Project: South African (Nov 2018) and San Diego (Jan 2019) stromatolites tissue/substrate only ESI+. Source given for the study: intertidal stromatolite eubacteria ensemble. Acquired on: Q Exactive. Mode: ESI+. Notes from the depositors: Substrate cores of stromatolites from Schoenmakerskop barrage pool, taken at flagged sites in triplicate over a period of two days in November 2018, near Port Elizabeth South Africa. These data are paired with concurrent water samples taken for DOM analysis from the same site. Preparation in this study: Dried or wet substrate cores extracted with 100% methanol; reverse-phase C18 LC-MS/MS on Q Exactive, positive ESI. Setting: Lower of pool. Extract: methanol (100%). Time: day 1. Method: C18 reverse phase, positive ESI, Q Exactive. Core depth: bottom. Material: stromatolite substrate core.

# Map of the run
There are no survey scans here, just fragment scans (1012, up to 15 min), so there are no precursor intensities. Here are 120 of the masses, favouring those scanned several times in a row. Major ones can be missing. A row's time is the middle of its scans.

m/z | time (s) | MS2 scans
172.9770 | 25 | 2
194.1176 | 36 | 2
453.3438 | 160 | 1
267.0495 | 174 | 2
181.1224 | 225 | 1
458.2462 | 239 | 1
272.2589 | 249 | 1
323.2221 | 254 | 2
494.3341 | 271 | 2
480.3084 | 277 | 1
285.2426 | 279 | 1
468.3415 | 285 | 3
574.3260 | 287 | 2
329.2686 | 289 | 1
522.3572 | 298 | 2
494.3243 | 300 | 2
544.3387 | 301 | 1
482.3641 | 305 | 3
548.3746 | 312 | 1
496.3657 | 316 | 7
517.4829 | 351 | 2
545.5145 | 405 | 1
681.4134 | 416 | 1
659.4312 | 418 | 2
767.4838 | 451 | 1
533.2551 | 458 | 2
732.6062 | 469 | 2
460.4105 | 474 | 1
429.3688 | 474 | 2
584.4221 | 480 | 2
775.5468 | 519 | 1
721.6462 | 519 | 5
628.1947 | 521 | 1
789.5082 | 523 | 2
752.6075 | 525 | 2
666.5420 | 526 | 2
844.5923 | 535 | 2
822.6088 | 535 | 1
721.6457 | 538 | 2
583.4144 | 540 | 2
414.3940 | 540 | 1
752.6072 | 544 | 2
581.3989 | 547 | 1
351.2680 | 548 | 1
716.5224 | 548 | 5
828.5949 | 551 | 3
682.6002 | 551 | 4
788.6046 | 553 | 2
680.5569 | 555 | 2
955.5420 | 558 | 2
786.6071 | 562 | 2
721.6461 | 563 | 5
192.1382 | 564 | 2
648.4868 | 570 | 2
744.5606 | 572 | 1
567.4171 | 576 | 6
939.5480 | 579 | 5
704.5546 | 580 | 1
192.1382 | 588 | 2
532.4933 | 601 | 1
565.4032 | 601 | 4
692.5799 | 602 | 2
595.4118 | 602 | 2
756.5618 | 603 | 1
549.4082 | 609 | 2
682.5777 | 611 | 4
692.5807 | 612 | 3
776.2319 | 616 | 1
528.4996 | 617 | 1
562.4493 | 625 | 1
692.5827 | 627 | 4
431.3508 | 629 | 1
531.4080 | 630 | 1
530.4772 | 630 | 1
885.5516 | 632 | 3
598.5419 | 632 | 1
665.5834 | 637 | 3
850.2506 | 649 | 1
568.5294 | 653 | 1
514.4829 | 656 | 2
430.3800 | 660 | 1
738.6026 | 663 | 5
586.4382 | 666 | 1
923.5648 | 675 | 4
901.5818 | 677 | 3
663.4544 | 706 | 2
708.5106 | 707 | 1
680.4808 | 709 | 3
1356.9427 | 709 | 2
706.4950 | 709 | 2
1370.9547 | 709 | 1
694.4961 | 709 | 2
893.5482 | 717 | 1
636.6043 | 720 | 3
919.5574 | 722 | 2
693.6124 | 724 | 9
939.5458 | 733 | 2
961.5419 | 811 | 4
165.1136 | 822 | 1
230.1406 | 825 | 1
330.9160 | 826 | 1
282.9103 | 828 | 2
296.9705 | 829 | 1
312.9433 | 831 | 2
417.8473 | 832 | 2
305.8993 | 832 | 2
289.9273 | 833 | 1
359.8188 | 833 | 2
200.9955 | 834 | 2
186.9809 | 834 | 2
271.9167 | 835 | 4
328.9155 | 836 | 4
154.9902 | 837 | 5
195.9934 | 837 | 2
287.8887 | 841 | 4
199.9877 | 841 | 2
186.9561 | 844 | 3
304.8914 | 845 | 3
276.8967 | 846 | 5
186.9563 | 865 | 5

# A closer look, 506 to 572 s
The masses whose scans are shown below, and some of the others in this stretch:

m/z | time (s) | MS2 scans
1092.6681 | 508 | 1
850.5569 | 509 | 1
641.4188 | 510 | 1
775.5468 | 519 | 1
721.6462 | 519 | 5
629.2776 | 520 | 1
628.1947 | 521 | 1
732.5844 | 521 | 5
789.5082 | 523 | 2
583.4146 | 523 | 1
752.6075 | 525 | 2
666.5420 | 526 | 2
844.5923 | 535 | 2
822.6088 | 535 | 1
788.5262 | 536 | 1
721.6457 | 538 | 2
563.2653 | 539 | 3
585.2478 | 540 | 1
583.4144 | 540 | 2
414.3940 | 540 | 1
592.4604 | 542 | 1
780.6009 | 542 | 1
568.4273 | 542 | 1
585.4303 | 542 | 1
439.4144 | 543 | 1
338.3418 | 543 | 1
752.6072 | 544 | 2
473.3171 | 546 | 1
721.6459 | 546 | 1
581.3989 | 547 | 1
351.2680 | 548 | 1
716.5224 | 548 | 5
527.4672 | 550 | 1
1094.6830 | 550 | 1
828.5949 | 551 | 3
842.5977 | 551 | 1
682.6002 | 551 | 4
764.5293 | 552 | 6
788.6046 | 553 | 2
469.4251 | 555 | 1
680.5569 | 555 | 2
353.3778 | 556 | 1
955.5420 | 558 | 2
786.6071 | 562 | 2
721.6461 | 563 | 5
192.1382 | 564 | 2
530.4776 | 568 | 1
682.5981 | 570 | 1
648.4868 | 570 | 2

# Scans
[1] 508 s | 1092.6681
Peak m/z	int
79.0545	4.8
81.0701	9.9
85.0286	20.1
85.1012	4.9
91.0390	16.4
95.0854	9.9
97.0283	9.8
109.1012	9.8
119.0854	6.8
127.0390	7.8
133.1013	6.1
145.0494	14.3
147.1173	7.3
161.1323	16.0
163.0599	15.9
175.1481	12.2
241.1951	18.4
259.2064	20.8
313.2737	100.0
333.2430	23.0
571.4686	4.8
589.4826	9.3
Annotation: Small ions: 161.1323 C12H17+, 147.1173 C11H15+, 133.1013 C10H13+, 127.0390 C6H7O3+, 119.0854 C9H11+, 109.1012 C8H13+, 97.0283 C5H5O2+, 95.0854 C7H11+, 91.0390 C3H7O3+, 85.0286 C4H5O2+, 81.0701 C6H9+.

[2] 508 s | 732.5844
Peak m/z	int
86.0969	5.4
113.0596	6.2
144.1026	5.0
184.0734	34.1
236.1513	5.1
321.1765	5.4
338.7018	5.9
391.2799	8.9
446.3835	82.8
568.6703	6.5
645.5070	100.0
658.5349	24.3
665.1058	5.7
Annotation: Small ions: 113.0596 C6H9O2+, 86.0969 C5H12N+.

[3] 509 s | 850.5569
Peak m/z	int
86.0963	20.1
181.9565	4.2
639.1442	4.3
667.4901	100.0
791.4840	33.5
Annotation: Ion formula probably C45H82NNaO10P+.
Peak assignments: 86.0963 C5H12N+; 791.4840 C42H73NaO10P+ loss of C3H9N

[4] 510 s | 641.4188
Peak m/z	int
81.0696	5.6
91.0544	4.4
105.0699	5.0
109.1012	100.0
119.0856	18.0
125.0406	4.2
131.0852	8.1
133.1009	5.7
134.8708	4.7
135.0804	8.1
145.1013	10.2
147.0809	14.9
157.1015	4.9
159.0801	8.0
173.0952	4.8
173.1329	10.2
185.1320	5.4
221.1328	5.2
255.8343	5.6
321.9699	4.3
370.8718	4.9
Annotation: Ion formula probably C42H57O5+. Estimated probability 0.76.
Peak assignments: 81.0696 C6H9+; 91.0544 C7H7+; 105.0699 C8H9+; 109.1012 C8H13+; 119.0856 C9H11+; 131.0852 C10H11+; 133.1009 C10H13+; 135.0804 C9H11O+; 145.1013 C11H13+; 147.0809 C10H11O+; 157.1015 C12H13+; 159.0801 C11H11O+; 173.0952 C12H13O+; 173.1329 C13H17+; 185.1320 C14H17+; 221.1328 C17H17+

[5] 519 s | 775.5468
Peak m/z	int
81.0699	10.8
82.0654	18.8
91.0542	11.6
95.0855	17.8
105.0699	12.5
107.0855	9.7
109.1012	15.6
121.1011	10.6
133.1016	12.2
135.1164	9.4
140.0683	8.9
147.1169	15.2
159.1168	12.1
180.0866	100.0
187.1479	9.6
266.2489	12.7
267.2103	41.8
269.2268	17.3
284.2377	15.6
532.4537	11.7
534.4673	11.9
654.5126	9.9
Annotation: Small ions: 159.1168 C12H15+, 147.1169 C11H15+, 135.1164 C10H15+, 133.1016 C10H13+, 121.1011 C9H13+, 109.1012 C8H13+, 107.0855 C8H11+, 105.0699 C8H9+, 95.0855 C7H11+, 91.0542 C7H7+, 82.0654 C5H8N+, 81.0699 C6H9+.

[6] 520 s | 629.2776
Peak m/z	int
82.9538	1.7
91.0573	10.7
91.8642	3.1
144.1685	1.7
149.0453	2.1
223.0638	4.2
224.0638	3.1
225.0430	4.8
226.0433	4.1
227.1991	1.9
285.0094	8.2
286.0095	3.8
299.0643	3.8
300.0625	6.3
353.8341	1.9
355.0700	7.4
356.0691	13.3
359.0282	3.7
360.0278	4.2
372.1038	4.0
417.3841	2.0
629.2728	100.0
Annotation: Likely siloxane background ion. Estimated probability 0.95.

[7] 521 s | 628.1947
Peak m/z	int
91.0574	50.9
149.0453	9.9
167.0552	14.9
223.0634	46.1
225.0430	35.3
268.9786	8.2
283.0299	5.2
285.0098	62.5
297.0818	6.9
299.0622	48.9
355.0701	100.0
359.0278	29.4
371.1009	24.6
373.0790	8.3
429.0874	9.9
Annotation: Likely siloxane background ion. Estimated probability 0.95.

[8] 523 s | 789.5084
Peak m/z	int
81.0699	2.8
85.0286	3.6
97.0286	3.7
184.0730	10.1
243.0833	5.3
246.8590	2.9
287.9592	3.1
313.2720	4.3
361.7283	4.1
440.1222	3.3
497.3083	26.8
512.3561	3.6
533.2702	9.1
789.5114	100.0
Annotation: Small ions: 97.0286 C5H5O2+, 85.0286 C4H5O2+, 81.0699 C6H9+.

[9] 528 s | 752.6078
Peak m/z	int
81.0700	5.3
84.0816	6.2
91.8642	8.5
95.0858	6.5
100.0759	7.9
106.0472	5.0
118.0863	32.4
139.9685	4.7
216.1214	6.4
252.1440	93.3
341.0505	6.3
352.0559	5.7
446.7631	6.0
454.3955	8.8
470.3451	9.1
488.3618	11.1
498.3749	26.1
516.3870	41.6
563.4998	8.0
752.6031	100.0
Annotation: Small ions: 118.0863 C5H12NO2+, 100.0759 C5H10NO+, 95.0858 C7H11+, 81.0700 C6H9+.

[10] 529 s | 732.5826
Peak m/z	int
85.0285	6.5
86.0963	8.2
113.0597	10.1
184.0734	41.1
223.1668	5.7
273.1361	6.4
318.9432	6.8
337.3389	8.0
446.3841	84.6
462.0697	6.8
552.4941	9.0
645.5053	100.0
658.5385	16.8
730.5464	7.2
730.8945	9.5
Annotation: Small ions: 113.0597 C6H9O2+, 86.0963 C5H12N+, 85.0285 C4H5O2+.

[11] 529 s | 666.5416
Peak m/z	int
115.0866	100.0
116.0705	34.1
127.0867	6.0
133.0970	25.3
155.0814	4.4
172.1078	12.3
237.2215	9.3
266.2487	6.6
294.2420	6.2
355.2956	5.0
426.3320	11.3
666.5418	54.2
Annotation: Ion formula probably C38H72N3O6+. Estimated probability 0.61.
Peak assignments: 115.0866 C5H11N2O+; 116.0705 C5H10NO2+; 127.0867 C6H11N2O+; 133.0970 C5H13N2O2+; 155.0814 C7H11N2O2+; 172.1078 C7H14N3O2+; 237.2215 C16H29O+; 266.2487 C17H32NO+; 294.2420 C18H32NO2+; 355.2956 C20H39N2O3+; 426.3320 C23H44N3O4+; 666.5418 precursor

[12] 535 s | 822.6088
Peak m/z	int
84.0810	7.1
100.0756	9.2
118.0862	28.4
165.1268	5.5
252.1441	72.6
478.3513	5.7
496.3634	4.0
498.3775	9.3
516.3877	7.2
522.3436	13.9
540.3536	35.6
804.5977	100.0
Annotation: Precursor loses H2O to 804.5977. Small ions: 118.0862 C5H12NO2+, 100.0756 C5H10NO+, 84.0810 C5H10N+.

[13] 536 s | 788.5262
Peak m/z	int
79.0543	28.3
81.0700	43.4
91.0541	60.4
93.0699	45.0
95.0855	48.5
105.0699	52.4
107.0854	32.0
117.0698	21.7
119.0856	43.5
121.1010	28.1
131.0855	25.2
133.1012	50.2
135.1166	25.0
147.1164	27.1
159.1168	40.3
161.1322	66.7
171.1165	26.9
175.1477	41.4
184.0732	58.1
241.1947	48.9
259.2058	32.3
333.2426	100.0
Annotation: Ion formula probably C45H75NO8P+. A better scan would help confirm this. Estimated probability 0.78.
Peak assignments: 79.0543 C6H7+; 81.0700 C6H9+; 91.0541 C7H7+; 93.0699 C7H9+; 95.0855 C7H11+; 105.0699 C8H9+; 107.0854 C8H11+; 117.0698 C9H9+; 119.0856 C9H11+; 121.1010 C9H13+; 131.0855 C10H11+; 133.1012 C10H13+; 135.1166 C10H15+; 147.1164 C11H15+; 159.1168 C12H15+; 161.1322 C12H17+; 171.1165 C13H15+; 175.1477 C13H19+; 184.0732 C5H15NO4P+; 241.1947 C18H25+; 259.2058 C18H27O+; 333.2426 C21H33O3+

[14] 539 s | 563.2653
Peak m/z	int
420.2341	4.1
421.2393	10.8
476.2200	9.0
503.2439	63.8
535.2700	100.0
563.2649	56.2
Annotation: Ion formula probably C34H35N4O4+. Estimated probability 0.82. Likely class: Tetrapyrroles and derivatives.
Peak assignments: 420.2341 C30H30NO+; 503.2439 C32H31N4O2+ loss of C2H4O2; 535.2700 C33H35N4O3+ loss of CO; 563.2649 precursor
Structure candidates for C34H34N4O4 [M+H]+, most likely first: C=CC1=C(C)c2cc3[nH]c(cc4nc(cc5[nH]c(cc1n2)c(C)c5CCC(=O)O)C(CCOC=O)=C4C)c(C)c3C=C (0.20); other (0.80)

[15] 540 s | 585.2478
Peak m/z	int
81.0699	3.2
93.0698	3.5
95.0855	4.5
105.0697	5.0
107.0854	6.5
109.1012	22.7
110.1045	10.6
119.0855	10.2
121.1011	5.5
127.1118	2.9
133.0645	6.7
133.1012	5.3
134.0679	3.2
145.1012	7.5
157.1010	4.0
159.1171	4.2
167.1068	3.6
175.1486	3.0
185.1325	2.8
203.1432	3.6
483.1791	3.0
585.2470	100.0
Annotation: Ion formula probably C34H34N4NaO4+. Another ion of the same compound would help confirm this. Estimated probability 0.79.
Peak assignments: 81.0699 C6H9+; 93.0698 C7H9+; 95.0855 C7H11+; 105.0697 C8H9+; 107.0854 C8H11+; 109.1012 C8H13+; 119.0855 C9H11+; 121.1011 C9H13+; 127.1118 C8H15O+; 133.0645 C9H9O+; 133.1012 C10H13+; 145.1012 C11H13+; 157.1010 C12H13+; 159.1171 C12H15+; 167.1068 C10H15O2+; 175.1486 C13H19+; 185.1325 C14H17+; 203.1432 C14H19O+; 483.1791 C29H24N4NaO2+; 585.2470 precursor

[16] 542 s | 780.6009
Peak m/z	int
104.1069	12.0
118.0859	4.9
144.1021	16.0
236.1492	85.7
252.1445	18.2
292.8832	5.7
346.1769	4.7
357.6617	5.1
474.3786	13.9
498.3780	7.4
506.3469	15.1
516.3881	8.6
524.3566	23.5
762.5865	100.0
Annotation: Small ions: 144.1021 C7H14NO2+, 104.1069 C5H14NO+.

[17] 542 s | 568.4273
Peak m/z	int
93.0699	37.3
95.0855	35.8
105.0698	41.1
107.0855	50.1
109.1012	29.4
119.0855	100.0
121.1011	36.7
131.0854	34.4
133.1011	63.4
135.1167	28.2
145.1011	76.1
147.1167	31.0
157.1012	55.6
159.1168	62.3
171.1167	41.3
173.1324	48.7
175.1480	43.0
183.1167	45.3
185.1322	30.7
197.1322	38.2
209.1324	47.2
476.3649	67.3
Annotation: Small ions: 173.1324 C13H17+, 171.1167 C13H15+, 159.1168 C12H15+, 157.1012 C12H13+, 147.1167 C11H15+, 145.1011 C11H13+, 135.1167 C10H15+, 133.1011 C10H13+, 131.0854 C10H11+, 121.1011 C9H13+, 119.0855 C9H11+, 109.1012 C8H13+, 107.0855 C8H11+, 105.0698 C8H9+, 95.0855 C7H11+, 93.0699 C7H9+. Candidate ion formulas, none certain: C36H59NO2P+ 0.12.

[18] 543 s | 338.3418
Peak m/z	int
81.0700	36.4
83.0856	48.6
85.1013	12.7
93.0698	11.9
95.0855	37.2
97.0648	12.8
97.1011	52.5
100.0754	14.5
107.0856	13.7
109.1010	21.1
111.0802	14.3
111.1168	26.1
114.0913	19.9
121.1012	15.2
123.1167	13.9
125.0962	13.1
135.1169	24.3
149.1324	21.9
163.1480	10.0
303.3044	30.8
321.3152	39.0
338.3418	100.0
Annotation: Likely formula C22H43NO ([M+H]+, ion C22H44NO+). Estimated probability 0.98. Likely class: Fatty Acyls.
Peak assignments: 81.0700 C6H9+; 83.0856 C6H11+; 85.1013 C6H13+; 93.0698 C7H9+; 95.0855 C7H11+; 97.0648 C6H9O+; 97.1011 C7H13+; 100.0754 C5H10NO+; 107.0856 C8H11+; 109.1010 C8H13+; 111.0802 C7H11O+; 111.1168 C8H15+; 114.0913 C6H12NO+; 121.1012 C9H13+; 123.1167 C9H15+; 125.0962 C8H13O+; 135.1169 C10H15+; 149.1324 C11H17+; 163.1480 C12H19+; 303.3044 C22H39+ loss of H2O + NH3; 321.3152 C22H41O+ loss of NH3; 338.3418 precursor

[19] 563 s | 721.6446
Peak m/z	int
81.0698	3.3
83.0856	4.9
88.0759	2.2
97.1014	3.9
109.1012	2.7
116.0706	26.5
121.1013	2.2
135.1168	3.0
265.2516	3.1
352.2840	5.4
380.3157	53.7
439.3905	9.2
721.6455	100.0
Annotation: Candidate ion formulas, none certain: C44H85N2O5+ 0.53. If C44H85N2O5+: assigned product ions: 439.3905 C26H51N2O3+, 380.3157 C23H42NO3+, 352.2840 C21H38NO3+, 265.2516 C18H33O+, 135.1168 C10H15+, 121.1013 C9H13+, 116.0706 C5H10NO2+, 109.1012 C8H13+, 97.1014 C7H13+, 88.0759 C4H10NO+, 83.0856 C6H11+, 81.0698 C6H9+.

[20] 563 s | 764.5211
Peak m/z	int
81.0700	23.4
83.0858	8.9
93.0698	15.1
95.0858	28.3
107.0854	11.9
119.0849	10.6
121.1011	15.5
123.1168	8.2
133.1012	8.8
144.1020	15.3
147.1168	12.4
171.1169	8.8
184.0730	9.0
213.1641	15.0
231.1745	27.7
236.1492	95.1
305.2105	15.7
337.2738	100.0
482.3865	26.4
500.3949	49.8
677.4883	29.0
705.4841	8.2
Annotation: Small ions: 171.1169 C13H15+, 147.1168 C11H15+, 144.1020 C7H14NO2+, 133.1012 C10H13+, 123.1168 C9H15+, 121.1011 C9H13+, 119.0849 C9H11+, 107.0854 C8H11+, 95.0858 C7H11+, 93.0698 C7H9+, 83.0858 C6H11+, 81.0700 C6H9+.

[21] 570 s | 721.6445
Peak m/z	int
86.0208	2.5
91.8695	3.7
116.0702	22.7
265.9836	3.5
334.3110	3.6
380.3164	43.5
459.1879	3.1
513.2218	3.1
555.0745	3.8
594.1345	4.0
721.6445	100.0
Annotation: Small ions: 116.0702 C5H10NO2+. Candidate ion formulas, none certain: C44H85N2O5+ 0.08.

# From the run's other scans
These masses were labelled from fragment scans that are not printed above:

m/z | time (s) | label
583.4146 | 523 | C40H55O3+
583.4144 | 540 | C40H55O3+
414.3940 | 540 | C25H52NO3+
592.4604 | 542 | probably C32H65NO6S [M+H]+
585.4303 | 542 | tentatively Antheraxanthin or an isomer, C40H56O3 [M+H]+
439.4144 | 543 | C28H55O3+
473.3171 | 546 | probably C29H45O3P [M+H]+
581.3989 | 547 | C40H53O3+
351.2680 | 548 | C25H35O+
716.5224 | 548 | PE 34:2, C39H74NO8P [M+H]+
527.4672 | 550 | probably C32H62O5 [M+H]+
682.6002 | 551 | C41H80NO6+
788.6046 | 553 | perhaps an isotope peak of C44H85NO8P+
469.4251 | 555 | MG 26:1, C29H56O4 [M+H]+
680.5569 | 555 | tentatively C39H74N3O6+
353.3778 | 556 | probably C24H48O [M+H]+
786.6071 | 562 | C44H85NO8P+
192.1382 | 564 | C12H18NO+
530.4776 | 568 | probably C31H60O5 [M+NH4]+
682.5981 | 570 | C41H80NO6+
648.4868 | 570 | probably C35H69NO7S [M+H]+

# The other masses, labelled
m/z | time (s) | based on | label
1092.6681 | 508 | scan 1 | unassigned
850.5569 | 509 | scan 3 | tentatively C45H82NNaO10P+
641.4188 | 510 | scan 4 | tentatively C42H57O5+
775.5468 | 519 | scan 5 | unassigned
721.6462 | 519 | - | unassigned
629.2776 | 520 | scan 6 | probably a siloxane background ion
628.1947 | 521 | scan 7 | probably a siloxane background ion
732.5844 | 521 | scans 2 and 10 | unassigned
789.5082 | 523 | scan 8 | unassigned
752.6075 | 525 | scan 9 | unassigned
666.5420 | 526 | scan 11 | tentatively C38H72N3O6+
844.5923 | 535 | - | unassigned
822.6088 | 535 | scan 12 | unassigned
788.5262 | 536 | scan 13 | tentatively C45H75NO8P+
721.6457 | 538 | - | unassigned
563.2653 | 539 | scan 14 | tentatively C34H35N4O4+
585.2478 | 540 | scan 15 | tentatively C34H34N4NaO4+
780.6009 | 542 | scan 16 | unassigned
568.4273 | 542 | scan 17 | unassigned
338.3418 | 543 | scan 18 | probably C22H43NO [M+H]+
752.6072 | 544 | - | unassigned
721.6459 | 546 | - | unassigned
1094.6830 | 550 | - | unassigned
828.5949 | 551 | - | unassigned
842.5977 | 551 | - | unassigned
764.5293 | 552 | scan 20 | unassigned
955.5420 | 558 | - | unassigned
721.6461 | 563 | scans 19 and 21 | unassigned